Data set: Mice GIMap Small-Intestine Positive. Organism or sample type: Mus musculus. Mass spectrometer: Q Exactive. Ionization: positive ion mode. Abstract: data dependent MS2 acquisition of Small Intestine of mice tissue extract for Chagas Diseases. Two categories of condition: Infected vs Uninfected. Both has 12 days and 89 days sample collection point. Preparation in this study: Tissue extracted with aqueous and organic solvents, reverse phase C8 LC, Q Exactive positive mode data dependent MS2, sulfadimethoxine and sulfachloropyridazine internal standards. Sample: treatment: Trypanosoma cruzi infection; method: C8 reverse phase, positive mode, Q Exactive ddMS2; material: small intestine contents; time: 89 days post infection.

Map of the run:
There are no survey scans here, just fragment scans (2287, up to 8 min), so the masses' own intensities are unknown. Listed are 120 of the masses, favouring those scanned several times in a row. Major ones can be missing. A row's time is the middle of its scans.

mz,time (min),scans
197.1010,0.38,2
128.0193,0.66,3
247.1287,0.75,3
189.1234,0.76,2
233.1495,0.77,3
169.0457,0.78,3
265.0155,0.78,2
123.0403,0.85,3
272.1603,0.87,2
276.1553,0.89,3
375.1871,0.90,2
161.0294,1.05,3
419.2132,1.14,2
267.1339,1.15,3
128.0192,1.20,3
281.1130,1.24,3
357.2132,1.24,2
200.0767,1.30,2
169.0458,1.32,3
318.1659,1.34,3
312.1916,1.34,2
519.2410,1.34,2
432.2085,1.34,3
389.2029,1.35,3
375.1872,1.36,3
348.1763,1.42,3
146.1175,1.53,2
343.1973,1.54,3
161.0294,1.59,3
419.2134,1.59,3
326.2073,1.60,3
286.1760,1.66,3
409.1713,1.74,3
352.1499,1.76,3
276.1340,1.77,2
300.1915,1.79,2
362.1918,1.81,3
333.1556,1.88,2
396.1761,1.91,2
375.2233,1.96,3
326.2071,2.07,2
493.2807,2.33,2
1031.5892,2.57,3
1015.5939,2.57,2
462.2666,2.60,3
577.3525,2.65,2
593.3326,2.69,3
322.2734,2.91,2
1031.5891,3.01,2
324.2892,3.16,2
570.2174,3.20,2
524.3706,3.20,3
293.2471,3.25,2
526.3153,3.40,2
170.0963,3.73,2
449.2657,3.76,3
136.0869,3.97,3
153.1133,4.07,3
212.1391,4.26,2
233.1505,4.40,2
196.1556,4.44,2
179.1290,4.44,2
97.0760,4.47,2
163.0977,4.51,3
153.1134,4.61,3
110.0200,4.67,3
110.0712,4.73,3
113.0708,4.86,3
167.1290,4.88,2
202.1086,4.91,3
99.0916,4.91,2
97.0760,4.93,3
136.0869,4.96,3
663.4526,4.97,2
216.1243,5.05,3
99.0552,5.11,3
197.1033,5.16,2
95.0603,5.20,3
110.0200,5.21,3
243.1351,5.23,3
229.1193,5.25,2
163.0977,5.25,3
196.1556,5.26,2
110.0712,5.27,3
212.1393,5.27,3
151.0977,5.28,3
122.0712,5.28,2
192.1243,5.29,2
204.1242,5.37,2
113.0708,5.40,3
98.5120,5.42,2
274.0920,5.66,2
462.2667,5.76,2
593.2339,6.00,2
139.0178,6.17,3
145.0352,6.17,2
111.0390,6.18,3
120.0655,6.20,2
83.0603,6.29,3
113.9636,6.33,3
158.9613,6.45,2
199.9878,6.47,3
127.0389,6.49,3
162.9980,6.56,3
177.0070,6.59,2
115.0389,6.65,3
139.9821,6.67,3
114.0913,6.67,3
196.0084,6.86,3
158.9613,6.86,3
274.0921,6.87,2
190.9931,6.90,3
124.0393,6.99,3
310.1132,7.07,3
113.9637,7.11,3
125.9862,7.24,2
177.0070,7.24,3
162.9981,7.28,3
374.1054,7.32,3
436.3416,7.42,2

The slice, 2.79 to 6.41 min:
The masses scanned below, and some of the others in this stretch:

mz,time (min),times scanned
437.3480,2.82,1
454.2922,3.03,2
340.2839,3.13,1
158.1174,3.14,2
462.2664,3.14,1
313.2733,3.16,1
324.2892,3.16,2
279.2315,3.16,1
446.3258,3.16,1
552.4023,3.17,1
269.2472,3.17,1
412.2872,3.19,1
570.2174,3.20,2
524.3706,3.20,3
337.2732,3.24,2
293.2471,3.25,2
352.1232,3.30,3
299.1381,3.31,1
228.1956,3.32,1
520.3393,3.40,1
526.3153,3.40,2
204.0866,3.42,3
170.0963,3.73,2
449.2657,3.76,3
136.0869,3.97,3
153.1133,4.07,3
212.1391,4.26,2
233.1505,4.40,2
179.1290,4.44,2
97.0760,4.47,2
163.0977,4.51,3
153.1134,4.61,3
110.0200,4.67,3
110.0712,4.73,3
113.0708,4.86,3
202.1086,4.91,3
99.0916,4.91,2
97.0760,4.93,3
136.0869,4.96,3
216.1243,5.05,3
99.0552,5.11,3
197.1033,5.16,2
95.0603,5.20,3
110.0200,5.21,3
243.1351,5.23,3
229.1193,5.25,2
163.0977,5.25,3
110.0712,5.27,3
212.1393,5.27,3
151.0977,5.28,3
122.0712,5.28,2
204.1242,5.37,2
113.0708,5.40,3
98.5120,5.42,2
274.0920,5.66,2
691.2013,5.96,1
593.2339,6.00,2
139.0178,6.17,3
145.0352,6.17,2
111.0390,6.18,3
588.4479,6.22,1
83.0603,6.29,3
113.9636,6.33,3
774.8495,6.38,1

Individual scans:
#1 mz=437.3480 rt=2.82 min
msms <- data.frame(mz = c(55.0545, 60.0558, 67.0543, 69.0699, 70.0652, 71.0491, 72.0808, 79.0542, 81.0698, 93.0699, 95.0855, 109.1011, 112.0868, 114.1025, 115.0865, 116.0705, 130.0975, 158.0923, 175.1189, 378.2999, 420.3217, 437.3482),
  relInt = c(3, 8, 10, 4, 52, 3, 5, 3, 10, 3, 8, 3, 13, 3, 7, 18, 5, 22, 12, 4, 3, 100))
C24H45N4O3+; most likely C24H44N4O3 as [M+H]+. No structure assigned. Likely class: Carboxylic acids and derivatives.
Peak assignments:
  437.3482: C24H45N4O3+ precursor
  420.3217: C24H42N3O3+ (NH3 lost)
  378.2999: C23H40NO3+ (CH5N3 lost)
  175.1189: C6H15N4O2+
  158.0923: C6H12N3O2+
  130.0975: C5H12N3O+
  116.0705: C5H10NO2+
  115.0865: C5H11N2O+
  114.1025: C5H12N3+
  112.0868: C5H10N3+
  109.1011: C8H13+
  95.0855: C7H11+
  93.0699: C7H9+
  81.0698: C6H9+
  79.0542: C6H7+
  72.0808: C4H10N+
  71.0491: C4H7O+
  70.0652: C4H8N+
  69.0699: C5H9+
  67.0543: C5H7+
  55.0545: C4H7+

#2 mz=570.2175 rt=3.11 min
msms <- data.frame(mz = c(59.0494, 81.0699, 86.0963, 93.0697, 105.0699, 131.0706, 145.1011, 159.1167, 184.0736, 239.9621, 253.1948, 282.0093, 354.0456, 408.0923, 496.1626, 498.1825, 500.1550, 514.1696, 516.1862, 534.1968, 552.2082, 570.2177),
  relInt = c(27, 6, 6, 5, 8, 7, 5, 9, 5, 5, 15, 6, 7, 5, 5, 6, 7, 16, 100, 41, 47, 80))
Level 4: C26H36NO13+.
Peak assignments:
  570.2177: C26H36NO13+ precursor
  552.2082: C26H34NO12+ (H2O lost)
  534.1968: C26H32NO11+ (2 H2O lost)
  516.1862: C26H30NO10+ (3 H2O lost)
  500.1550: C25H26NO10+
  408.0923: C18H18NO10+ (C8H18O3 lost)
  354.0456: C14H12NO10+
  282.0093: C7H8NO11+
  253.1948: C19H25+
  239.9621: C4H2NO11+
  159.1167: C12H15+
  145.1011: C11H13+
  131.0706: C6H11O3+
  105.0699: C8H9+
  93.0697: C7H9+
  86.0963: C5H12N+
  81.0699: C6H9+
  59.0494: C3H7O+

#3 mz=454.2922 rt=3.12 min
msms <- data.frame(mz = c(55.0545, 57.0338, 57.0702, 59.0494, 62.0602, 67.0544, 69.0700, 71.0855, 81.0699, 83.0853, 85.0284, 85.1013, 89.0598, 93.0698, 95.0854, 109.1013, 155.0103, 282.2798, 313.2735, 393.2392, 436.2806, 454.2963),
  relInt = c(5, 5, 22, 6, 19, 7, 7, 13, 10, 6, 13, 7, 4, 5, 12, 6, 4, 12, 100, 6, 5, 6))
Fragments are those of a lysophosphatidylethanolamine. Mass fits LPE 16:0, C21H44NO7P, as [M+H]+. Branching and the place of the chain on the backbone are not determined.
Peak assignments:
  454.2963: C21H45NO7P+ precursor
  436.2806: C21H43NO6P+ (H2O lost)
  393.2392: C19H38O6P+ (C2H7NO lost)
  313.2735: C19H37O3+ (C2H8NO4P lost)
  282.2798: C18H36NO+ (C3H9O6P lost)
  155.0103: C3H8O5P+
  109.1013: C8H13+
  95.0854: C7H11+
  93.0698: C7H9+
  89.0598: C4H9O2+
  85.1013: C6H13+
  85.0284: C4H5O2+
  83.0853: C6H11+
  81.0699: C6H9+
  71.0855: C5H11+
  69.0700: C5H9+
  67.0544: C5H7+
  62.0602: C2H8NO+
  59.0494: C3H7O+
  57.0702: C4H9+
  57.0338: C3H5O+
  55.0545: C4H7+

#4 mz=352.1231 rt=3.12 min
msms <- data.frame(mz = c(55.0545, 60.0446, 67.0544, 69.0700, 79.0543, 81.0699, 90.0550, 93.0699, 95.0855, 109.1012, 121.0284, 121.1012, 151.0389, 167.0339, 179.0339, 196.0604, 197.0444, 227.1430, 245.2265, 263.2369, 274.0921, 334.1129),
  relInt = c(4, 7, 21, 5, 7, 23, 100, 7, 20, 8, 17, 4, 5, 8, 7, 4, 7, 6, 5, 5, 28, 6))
Ion formula C13H22NO10+; adduct and structure open.
Peak assignments:
  334.1129: C13H20NO9+ (H2O lost)
  274.0921: C11H16NO7+ (C2H6O3 lost)
  179.0339: C9H7O4+
  167.0339: C8H7O4+
  151.0389: C8H7O3+
  121.1012: C9H13+
  121.0284: C7H5O2+
  109.1012: C8H13+
  95.0855: C7H11+
  93.0699: C7H9+
  90.0550: C3H8NO2+
  81.0699: C6H9+
  79.0543: C6H7+
  69.0700: C5H9+
  67.0544: C5H7+
  60.0446: C2H6NO+
  55.0545: C4H7+

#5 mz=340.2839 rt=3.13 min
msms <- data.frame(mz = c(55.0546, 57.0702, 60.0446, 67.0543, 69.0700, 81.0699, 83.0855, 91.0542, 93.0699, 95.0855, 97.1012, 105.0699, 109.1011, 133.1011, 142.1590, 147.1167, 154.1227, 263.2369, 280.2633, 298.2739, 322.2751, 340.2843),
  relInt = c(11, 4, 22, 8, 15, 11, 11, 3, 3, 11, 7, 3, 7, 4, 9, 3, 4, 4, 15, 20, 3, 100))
C20H38NO3+; most likely C20H37NO3 as [M+H]+. No structure assigned.
Peak assignments:
  340.2843: C20H38NO3+ precursor
  322.2751: C20H36NO2+ (H2O lost)
  298.2739: C18H36NO2+ (C2H2O lost)
  280.2633: C18H34NO+ (C2H4O2 lost)
  263.2369: C18H31O+ (C2H7NO2 lost)
  154.1227: C9H16NO+ (C11H22O2 lost)
  147.1167: C11H15+
  142.1590: C9H20N+ (C11H18O3 lost)
  133.1011: C10H13+
  109.1011: C8H13+
  105.0699: C8H9+
  97.1012: C7H13+
  95.0855: C7H11+
  93.0699: C7H9+
  91.0542: C7H7+
  83.0855: C6H11+
  81.0699: C6H9+
  69.0700: C5H9+
  67.0543: C5H7+
  60.0446: C2H6NO+
  57.0702: C4H9+
  55.0546: C4H7+

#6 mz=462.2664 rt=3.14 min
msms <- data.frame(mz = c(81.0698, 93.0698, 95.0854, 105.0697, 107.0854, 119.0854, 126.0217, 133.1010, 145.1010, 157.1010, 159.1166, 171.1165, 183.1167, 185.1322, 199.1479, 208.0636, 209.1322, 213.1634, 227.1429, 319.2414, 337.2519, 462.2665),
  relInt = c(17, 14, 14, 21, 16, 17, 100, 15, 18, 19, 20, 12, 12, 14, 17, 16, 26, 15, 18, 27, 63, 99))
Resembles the [M+H-2H2O]+ spectrum of Taurocholic acid (CC(CCC(=O)NCCS(=O)(=O)O)C1CCC2C3C(O)CC4CC(O)CCC4(C)C3CC(O)C12C, m/z 480.2778); the precursor differs by -H2O. Ion formula C26H40NO4S+.
Peak assignments:
  462.2665: C26H40NO4S+ precursor
  337.2519: C24H33O+ (C2H7NO3S lost)
  319.2414: C24H31+
  213.1634: C16H21+
  209.1322: C16H17+
  208.0636: C7H14NO4S+
  199.1479: C15H19+
  185.1322: C14H17+
  183.1167: C14H15+
  171.1165: C13H15+
  159.1166: C12H15+
  157.1010: C12H13+
  145.1010: C11H13+
  133.1010: C10H13+
  126.0217: C2H8NO3S+
  119.0854: C9H11+
  107.0854: C8H11+
  105.0697: C8H9+
  95.0854: C7H11+
  93.0698: C7H9+
  81.0698: C6H9+

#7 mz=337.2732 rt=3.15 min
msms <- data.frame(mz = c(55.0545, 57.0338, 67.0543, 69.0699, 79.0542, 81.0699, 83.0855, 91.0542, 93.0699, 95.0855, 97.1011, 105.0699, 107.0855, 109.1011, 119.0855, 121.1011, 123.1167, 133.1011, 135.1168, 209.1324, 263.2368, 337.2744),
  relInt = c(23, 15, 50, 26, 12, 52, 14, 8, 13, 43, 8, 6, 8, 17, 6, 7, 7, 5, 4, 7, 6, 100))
Ion formula C21H37O3+; adduct and structure open.
Peak assignments:
  337.2744: C21H37O3+ precursor
  263.2368: C18H31O+ (C3H6O2 lost)
  135.1168: C10H15+
  133.1011: C10H13+
  123.1167: C9H15+
  121.1011: C9H13+
  119.0855: C9H11+
  109.1011: C8H13+
  107.0855: C8H11+
  105.0699: C8H9+
  97.1011: C7H13+
  95.0855: C7H11+
  93.0699: C7H9+
  91.0542: C7H7+
  83.0855: C6H11+
  81.0699: C6H9+
  79.0542: C6H7+
  69.0699: C5H9+
  67.0543: C5H7+
  57.0338: C3H5O+
  55.0545: C4H7+

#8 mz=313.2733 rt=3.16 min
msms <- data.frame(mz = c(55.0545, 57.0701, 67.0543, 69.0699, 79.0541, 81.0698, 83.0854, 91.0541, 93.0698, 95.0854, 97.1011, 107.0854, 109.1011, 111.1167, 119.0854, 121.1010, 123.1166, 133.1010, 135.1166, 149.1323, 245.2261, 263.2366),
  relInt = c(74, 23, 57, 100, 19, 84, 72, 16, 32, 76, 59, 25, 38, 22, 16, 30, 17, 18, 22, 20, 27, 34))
Ion formula C19H37O3+; adduct and structure open. Likely class: Fatty Acyls. May be an in-source fragment.
Peak assignments:
  263.2366: C18H31O+
  245.2261: C18H29+
  149.1323: C11H17+
  135.1166: C10H15+
  133.1010: C10H13+
  123.1166: C9H15+ (C10H22O3 lost)
  121.1010: C9H13+
  119.0854: C9H11+
  111.1167: C8H15+
  109.1011: C8H13+
  107.0854: C8H11+
  97.1011: C7H13+
  95.0854: C7H11+
  93.0698: C7H9+
  91.0541: C7H7+
  83.0854: C6H11+
  81.0698: C6H9+
  79.0541: C6H7+
  69.0699: C5H9+
  67.0543: C5H7+
  57.0701: C4H9+
  55.0545: C4H7+

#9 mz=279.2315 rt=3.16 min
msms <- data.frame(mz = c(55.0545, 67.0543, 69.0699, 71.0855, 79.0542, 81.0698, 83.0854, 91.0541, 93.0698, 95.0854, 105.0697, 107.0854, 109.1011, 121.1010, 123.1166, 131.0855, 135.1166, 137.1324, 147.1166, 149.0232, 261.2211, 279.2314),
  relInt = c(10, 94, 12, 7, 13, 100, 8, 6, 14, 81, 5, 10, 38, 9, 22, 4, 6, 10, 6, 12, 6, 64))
Ion formula C18H31O2+; adduct and structure open. Likely class: Fatty Acyls. May be an in-source fragment.
Peak assignments:
  279.2314: C18H31O2+ precursor
  261.2211: C18H29O+ (H2O lost)
  147.1166: C11H15+ (C7H16O2 lost)
  137.1324: C10H17+ (C8H14O2 lost)
  135.1166: C10H15+ (C8H16O2 lost)
  131.0855: C10H11+
  123.1166: C9H15+ (C9H16O2 lost)
  121.1010: C9H13+ (C9H18O2 lost)
  109.1011: C8H13+ (C10H18O2 lost)
  107.0854: C8H11+ (C10H20O2 lost)
  105.0697: C8H9+ (C10H22O2 lost)
  95.0854: C7H11+ (C11H20O2 lost)
  93.0698: C7H9+ (C11H22O2 lost)
  91.0541: C7H7+ (C11H24O2 lost)
  83.0854: C6H11+ (C12H20O2 lost)
  81.0698: C6H9+ (C12H22O2 lost)
  79.0542: C6H7+
  71.0855: C5H11+
  69.0699: C5H9+
  67.0543: C5H7+
  55.0545: C4H7+

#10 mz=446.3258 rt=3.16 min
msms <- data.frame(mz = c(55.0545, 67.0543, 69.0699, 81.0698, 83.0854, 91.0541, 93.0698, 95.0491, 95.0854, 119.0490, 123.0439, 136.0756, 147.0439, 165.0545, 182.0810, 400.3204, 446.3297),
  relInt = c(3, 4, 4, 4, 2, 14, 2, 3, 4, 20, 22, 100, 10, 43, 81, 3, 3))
Ion formula C27H44NO4+; adduct and structure open. Likely class: Carboxylic acids and derivatives.
Peak assignments:
  446.3297: C27H44NO4+ precursor
  182.0810: C9H12NO3+
  165.0545: C9H9O3+
  147.0439: C9H7O2+
  136.0756: C8H10NO+
  123.0439: C7H7O2+
  119.0490: C8H7O+
  91.0541: C7H7+
  81.0698: C6H9+
  69.0699: C5H9+

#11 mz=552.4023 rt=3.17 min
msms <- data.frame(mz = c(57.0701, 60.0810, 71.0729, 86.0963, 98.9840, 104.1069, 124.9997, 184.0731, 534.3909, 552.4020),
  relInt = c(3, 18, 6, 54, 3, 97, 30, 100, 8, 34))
[M+H]+ of LPC 20:0, C28H58NO7P (rule-based lipid annotation). Branching and the place of the chain on the backbone are not determined.
Peak assignments:
  552.4020: C28H59NO7P+ precursor
  534.3909: C28H57NO6P+ (H2O lost)
  184.0731: C5H15NO4P+
  124.9997: C2H6O4P+
  104.1069: C5H14NO+
  86.0963: C5H12N+
  60.0810: C3H10N+

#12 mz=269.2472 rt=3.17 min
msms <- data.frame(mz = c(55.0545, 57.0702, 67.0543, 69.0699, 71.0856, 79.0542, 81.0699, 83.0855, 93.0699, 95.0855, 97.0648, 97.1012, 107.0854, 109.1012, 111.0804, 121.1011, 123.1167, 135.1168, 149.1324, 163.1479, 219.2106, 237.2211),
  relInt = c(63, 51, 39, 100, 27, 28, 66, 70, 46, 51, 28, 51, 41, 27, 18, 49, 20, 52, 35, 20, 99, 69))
Ion formula C17H33O2+; adduct and structure open. Likely class: Fatty Acyls.
Chance of each structure for C17H34O3 [M+H-H2O]+:
  methyl 7-hydroxyhexadecanoate, CCCCCCCCCC(O)CCCCCC(=O)OC 7%
  methyl 10-hydroxyhexadecanoate, CCCCCCC(O)CCCCCCCCC(=O)OC 7%
  methyl 8-hydroxyhexadecanoate, CCCCCCCCC(O)CCCCCCC(=O)OC 6%
  methyl 6-hydroxyhexadecanoate, CCCCCCCCCCC(O)CCCCC(=O)OC 5%
  methyl 9-hydroxyhexadecanoate, CCCCCCCC(O)CCCCCCCC(=O)OC 3%
  not listed 72%
Peak assignments:
  237.2211: C16H29O+ (CH4O lost)
  219.2106: C16H27+
  135.1168: C10H15+
  123.1167: C9H15+ (C8H18O2 lost)
  121.1011: C9H13+
  111.0804: C7H11O+ (C10H22O lost)
  109.1012: C8H13+ (C9H20O2 lost)
  107.0854: C8H11+
  97.1012: C7H13+ (C10H20O2 lost)
  97.0648: C6H9O+ (C11H24O lost)
  95.0855: C7H11+ (C10H22O2 lost)
  93.0699: C7H9+
  83.0855: C6H11+ (C11H22O2 lost)
  81.0699: C6H9+ (C11H24O2 lost)
  79.0542: C6H7+
  71.0856: C5H11+ (C12H22O2 lost)
  69.0699: C5H9+
  67.0543: C5H7+
  57.0702: C4H9+
  55.0545: C4H7+

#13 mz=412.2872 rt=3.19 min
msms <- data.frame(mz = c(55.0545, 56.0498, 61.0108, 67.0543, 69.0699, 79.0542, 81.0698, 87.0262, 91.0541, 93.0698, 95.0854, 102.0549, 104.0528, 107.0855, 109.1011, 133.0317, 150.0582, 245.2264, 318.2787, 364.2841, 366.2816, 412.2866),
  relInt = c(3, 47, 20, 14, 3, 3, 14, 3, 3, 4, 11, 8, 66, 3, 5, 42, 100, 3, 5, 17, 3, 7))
FA 18:2 amide of methionine, C23H41NO3S, [M+H]+ (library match). The chain is known only by its carbons and double bonds. Compound class: N-acyl amide.
Peak assignments:
  412.2866: C23H42NO3S+ precursor
  366.2816: C22H40NOS+ (CH2O2 lost)
  364.2841: C22H38NO3+ (CH4S lost)
  318.2787: C21H36NO+ (C2H6O2S lost)
  245.2264: C18H29+ (C5H13NO3S lost)
  150.0582: C5H12NO2S+
  133.0317: C5H9O2S+
  109.1011: C8H13+
  107.0855: C8H11+
  104.0528: C4H10NS+
  102.0549: C4H8NO2+
  95.0854: C7H11+
  93.0698: C7H9+
  91.0541: C7H7+
  87.0262: C4H7S+
  81.0698: C6H9+
  79.0542: C6H7+
  69.0699: C5H9+
  67.0543: C5H7+
  61.0108: C2H5S+
  56.0498: C3H6N+
  55.0545: C4H7+

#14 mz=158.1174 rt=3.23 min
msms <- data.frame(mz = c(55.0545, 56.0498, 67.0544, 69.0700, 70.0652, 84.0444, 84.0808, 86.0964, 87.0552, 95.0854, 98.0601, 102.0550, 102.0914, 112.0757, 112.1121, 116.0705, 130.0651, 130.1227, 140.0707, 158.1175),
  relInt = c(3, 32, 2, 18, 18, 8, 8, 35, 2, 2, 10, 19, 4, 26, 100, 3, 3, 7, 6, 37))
C8H16NO2+; most likely C8H15NO2 as [M+H]+. No structure assigned. Likely class: Carboxylic acids and derivatives.
Chance of each structure for C8H15NO2 [M+H]+:
  2-(ethenylamino)-4-methylpentanoic acid, C=CNC(CC(C)C)C(=O)O 13%
  2-methyl-4-(2-methylpropyl)-1,3-oxazolidin-5-one, CC(C)CC1NC(C)OC1=O 4%
  not listed 83%
Peak assignments:
  158.1175: C8H16NO2+ precursor
  130.1227: C7H16NO+ (CO lost)
  112.1121: C7H14N+ (CH2O2 lost)
  112.0757: C6H10NO+ (C2H6O lost)
  102.0550: C4H8NO2+ (C4H8 lost)
  98.0601: C5H8NO+ (C3H8O lost)
  86.0964: C5H12N+ (C3H4O2 lost)
  84.0808: C5H10N+ (C3H6O2 lost)
  84.0444: C4H6NO+ (C4H10O lost)
  70.0652: C4H8N+ (C4H8O2 lost)
  69.0700: C5H9+ (C3H7NO2 lost)
  56.0498: C3H6N+ (C5H10O2 lost)

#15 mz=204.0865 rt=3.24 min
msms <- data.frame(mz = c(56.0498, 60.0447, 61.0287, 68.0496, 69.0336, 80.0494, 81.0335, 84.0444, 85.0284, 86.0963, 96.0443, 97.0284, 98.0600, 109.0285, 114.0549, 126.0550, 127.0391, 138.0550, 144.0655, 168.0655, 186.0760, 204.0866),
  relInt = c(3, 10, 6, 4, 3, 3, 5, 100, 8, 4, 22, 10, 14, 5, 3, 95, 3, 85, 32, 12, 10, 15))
N-acetylglucosamine, C8H15NO6, [M+H-H2O]+, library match (level 2). SMILES CC(O)=NC1C(O)OC(CO)C(O)C1O Ambiguous: N-Acetyl-D-Mannosamine (CC(=O)NC(C=O)C(O)C(O)C(O)CO) fits too.
Peak assignments:
  204.0866: C8H14NO5+ precursor
  186.0760: C8H12NO4+ (H2O lost)
  168.0655: C8H10NO3+ (2 H2O lost)
  144.0655: C6H10NO3+ (C2H4O2 lost)
  138.0550: C7H8NO2+
  127.0391: C6H7O3+ (C2H7NO2 lost)
  126.0550: C6H8NO2+ (C2H6O3 lost)
  114.0549: C5H8NO2+ (C3H6O3 lost)
  109.0285: C6H5O2+
  98.0600: C5H8NO+ (C3H6O4 lost)
  97.0284: C5H5O2+ (C3H9NO3 lost)
  96.0443: C5H6NO+ (C3H8O4 lost)
  86.0963: C5H12N+ (C3H2O5 lost)
  85.0284: C4H5O2+ (C4H9NO3 lost)
  84.0444: C4H6NO+ (C4H8O4 lost)
  81.0335: C5H5O+ (C3H9NO4 lost)
  80.0494: C5H6N+ (C3H8O5 lost)
  69.0336: C4H5O+ (C4H9NO4 lost)
  68.0496: C4H6N+ (C4H8O5 lost)
  61.0287: C2H5O2+ (C6H9NO3 lost)
  60.0447: C2H6NO+ (C6H8O4 lost)
  56.0498: C3H6N+ (C5H8O5 lost)

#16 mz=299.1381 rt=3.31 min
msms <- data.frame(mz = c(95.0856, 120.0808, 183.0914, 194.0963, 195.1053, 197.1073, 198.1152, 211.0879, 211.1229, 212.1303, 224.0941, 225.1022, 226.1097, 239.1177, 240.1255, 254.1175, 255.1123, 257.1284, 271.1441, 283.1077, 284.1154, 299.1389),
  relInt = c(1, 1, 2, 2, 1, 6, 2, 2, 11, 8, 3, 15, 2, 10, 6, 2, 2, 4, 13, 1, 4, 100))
C17H19N2O3+; most likely C17H18N2O3 as [M+H]+. No structure assigned.
Peak assignments:
  299.1389: C17H19N2O3+ precursor
  284.1154: C16H16N2O3+•
  283.1077: C16H15N2O3+ (CH4 lost)
  271.1441: C16H19N2O2+ (CO lost)
  257.1284: C15H17N2O2+ (C2H2O lost)
  255.1123: C15H15N2O2+ (C2H4O lost)
  254.1175: C16H16NO2+ (CH3NO lost)
  240.1255: C15H16N2O+•
  239.1177: C15H15N2O+ (C2H4O2 lost)
  226.1097: C14H14N2O+•
  225.1022: C14H13N2O+ (C3H6O2 lost)
  224.0941: C14H12N2O+•
  212.1303: C14H16N2+•
  211.1229: C14H15N2+ (C3H4O3 lost)
  198.1152: C13H14N2+•
  197.1073: C13H13N2+ (C4H6O3 lost)
  194.0963: C14H12N+ (C3H7NO3 lost)
  183.0914: C12H11N2+ (C5H8O3 lost)
  120.0808: C8H10N+ (C9H9NO3 lost)
  95.0856: C7H11+

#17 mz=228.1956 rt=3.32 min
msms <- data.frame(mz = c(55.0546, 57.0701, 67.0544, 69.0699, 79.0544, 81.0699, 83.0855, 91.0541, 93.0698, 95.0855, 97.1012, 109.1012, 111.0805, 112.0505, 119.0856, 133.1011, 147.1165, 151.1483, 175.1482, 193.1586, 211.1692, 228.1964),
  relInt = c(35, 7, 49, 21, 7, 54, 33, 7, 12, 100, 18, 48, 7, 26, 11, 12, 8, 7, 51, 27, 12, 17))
Ion formula C13H26NO2+; adduct and structure open.
Peak assignments:
  228.1964: C13H26NO2+ precursor
  211.1692: C13H23O2+ (NH3 lost)
  193.1586: C13H21O+ (H2O + NH3 lost)
  175.1482: C13H19+ (2 H2O + NH3 lost)
  151.1483: C11H19+ (C2H7NO2 lost)
  147.1165: C11H15+
  133.1011: C10H13+
  119.0856: C9H11+
  111.0805: C7H11O+ (C6H15NO lost)
  109.1012: C8H13+ (C5H13NO2 lost)
  97.1012: C7H13+ (C6H13NO2 lost)
  95.0855: C7H11+ (C6H15NO2 lost)
  93.0698: C7H9+
  91.0541: C7H7+
  83.0855: C6H11+ (C7H15NO2 lost)
  81.0699: C6H9+ (C7H17NO2 lost)
  79.0544: C6H7+
  69.0699: C5H9+ (C8H17NO2 lost)
  67.0544: C5H7+ (C8H19NO2 lost)
  57.0701: C4H9+ (C9H17NO2 lost)
  55.0546: C4H7+ (C9H19NO2 lost)

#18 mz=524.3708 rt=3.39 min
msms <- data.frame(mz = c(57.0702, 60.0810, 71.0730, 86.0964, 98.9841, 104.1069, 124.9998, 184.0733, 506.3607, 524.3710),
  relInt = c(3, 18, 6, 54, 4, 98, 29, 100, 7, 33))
Lipid: LPC 18:0 (C26H54NO7P, [M+H]+). Branching and the place of the chain on the backbone are not determined.
Peak assignments:
  524.3710: C26H55NO7P+ precursor
  506.3607: C26H53NO6P+ (H2O lost)
  184.0733: C5H15NO4P+
  124.9998: C2H6O4P+
  104.1069: C5H14NO+
  86.0964: C5H12N+
  60.0810: C3H10N+

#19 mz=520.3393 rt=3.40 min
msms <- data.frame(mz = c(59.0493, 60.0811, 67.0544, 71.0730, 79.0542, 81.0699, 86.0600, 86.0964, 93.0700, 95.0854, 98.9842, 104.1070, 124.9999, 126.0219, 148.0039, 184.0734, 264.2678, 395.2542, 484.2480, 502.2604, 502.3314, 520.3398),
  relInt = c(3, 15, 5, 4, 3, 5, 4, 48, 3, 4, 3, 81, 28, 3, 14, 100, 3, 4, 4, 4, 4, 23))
Level 3: LPC 18:2 | C26H50NO7P | [M+H]+.
Peak assignments:
  520.3398: C26H51NO7P+ precursor
  184.0734: C5H15NO4P+
  124.9999: C2H6O4P+
  104.1070: C5H14NO+
  86.0964: C5H12N+
  81.0699: C6H9+
  67.0544: C5H7+
  60.0811: C3H10N+

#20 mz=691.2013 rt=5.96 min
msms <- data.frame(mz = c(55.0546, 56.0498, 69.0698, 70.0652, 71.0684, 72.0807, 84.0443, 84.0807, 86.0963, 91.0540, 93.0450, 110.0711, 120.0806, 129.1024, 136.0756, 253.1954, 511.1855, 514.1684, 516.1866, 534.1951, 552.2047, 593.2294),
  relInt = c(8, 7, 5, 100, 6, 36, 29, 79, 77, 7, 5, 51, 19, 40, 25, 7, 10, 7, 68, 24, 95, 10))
Small ions: 136.0756 C8H10NO+, 129.1024 C6H13N2O+, 120.0806 C8H10N+, 110.0711 C5H8N3+, 93.0450 C5H5N2+, 91.0540 C7H7+, 86.0963 C5H12N+, 84.0807 C5H10N+, 84.0443 C4H6NO+, 72.0807 C4H10N+, 70.0652 C4H8N+, 69.0698 C5H9+, 56.0498 C3H6N+, 55.0546 C4H7+. Commonly read as 136.0756 (tyrosine immonium), 120.0806 (phenylalanine immonium), 110.0711 (histidine immonium), though other structures fit.

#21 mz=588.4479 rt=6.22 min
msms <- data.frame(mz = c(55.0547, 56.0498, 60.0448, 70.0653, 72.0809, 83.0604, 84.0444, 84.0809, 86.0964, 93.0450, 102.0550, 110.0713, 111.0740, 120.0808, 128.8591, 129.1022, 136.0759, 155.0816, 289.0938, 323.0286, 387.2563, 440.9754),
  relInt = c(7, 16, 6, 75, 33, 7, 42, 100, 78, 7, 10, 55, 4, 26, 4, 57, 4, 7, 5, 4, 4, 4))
Ion formula probably C33H58N5O4+.
Peak assignments:
  289.0938: C13H13N4O4+
  155.0816: C7H11N2O2+
  136.0759: C8H10NO+
  129.1022: C6H13N2O+
  120.0808: C8H10N+
  110.0713: C5H8N3+
  102.0550: C4H8NO2+
  93.0450: C5H5N2+
  86.0964: C5H12N+
  84.0809: C5H10N+
  84.0444: C4H6NO+
  83.0604: C4H7N2+
  72.0809: C4H10N+
  70.0653: C4H8N+
  60.0448: C2H6NO+
  56.0498: C3H6N+
  55.0547: C4H7+

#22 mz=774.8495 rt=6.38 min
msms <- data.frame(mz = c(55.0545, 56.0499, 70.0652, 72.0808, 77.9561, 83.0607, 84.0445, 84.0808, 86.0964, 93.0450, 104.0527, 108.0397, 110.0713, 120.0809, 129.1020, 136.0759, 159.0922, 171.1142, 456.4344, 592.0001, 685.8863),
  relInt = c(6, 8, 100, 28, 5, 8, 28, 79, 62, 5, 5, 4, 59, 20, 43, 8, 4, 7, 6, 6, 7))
Small ions: 136.0759 C8H10NO+, 129.1020 C6H13N2O+, 120.0809 C8H10N+, 110.0713 C5H8N3+, 93.0450 C5H5N2+, 86.0964 C5H12N+, 84.0808 C5H10N+, 84.0445 C4H6NO+, 83.0607 C4H7N2+, 72.0808 C4H10N+, 70.0652 C4H8N+, 56.0499 C3H6N+, 55.0545 C4H7+. Commonly read as 120.0809 (phenylalanine immonium), 110.0713 (histidine immonium), 86.0964 (leucine or isoleucine immonium), though other structures fit.

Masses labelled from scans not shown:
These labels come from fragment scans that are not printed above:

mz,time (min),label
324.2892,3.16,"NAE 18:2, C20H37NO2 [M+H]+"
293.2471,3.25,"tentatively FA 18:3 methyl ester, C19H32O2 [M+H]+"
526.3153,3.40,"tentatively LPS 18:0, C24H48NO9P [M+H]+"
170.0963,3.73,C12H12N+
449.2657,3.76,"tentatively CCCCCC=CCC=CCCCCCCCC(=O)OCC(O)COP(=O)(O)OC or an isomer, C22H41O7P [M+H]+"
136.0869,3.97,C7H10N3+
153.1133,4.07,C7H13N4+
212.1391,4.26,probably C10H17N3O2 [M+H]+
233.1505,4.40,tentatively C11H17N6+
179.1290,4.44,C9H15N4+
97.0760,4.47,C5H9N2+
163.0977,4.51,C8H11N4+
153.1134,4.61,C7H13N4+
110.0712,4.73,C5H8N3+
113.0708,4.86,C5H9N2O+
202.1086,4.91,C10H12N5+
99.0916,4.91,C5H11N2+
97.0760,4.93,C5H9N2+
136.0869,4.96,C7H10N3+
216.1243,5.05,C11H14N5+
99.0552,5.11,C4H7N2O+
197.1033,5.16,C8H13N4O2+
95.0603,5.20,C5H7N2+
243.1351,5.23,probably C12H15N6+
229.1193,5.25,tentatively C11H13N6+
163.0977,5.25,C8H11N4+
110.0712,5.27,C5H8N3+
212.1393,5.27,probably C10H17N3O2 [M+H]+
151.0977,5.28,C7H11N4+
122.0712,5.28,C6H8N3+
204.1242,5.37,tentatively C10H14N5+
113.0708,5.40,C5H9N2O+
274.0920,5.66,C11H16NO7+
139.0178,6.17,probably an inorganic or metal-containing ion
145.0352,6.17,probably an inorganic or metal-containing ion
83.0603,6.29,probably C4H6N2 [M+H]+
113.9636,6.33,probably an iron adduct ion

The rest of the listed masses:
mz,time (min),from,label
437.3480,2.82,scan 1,probably C24H44N4O3 [M+H]+
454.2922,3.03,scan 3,"LPE 16:0, C21H44NO7P [M+H]+"
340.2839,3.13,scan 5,probably C20H37NO3 [M+H]+
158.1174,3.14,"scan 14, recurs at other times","probably C8H15NO2 [M+H]+ (perhaps background, or a peak's tail)"
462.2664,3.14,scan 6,C26H40NO4S+
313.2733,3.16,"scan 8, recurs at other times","C19H37O3+ (perhaps background, or a peak's tail)"
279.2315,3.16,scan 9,C18H31O2+
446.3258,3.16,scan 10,C27H44NO4+
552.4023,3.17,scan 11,"LPC 20:0, C28H58NO7P [M+H]+"
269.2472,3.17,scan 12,C17H33O2+
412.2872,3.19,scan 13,"putatively FA 18:2 amide of methionine, C23H41NO3S [M+H]+"
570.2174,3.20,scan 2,C26H36NO13+
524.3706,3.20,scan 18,"LPC 18:0, C26H54NO7P [M+H]+"
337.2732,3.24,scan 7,C21H37O3+
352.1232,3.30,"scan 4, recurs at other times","C13H22NO10+ (perhaps background, or a peak's tail)"
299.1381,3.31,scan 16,probably C17H18N2O3 [M+H]+
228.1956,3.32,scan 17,C13H26NO2+
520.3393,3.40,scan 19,"LPC 18:2, C26H50NO7P [M+H]+"
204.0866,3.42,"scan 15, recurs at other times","putatively N-acetylglucosamine or an isomer, C8H15NO6 [M+H-H2O]+ (perhaps background, or a peak's tail)"
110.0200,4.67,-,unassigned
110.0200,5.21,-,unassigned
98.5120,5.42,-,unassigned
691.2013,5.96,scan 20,unassigned
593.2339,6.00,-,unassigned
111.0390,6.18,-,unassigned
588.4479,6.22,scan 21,tentatively C33H58N5O4+
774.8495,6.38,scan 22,unassigned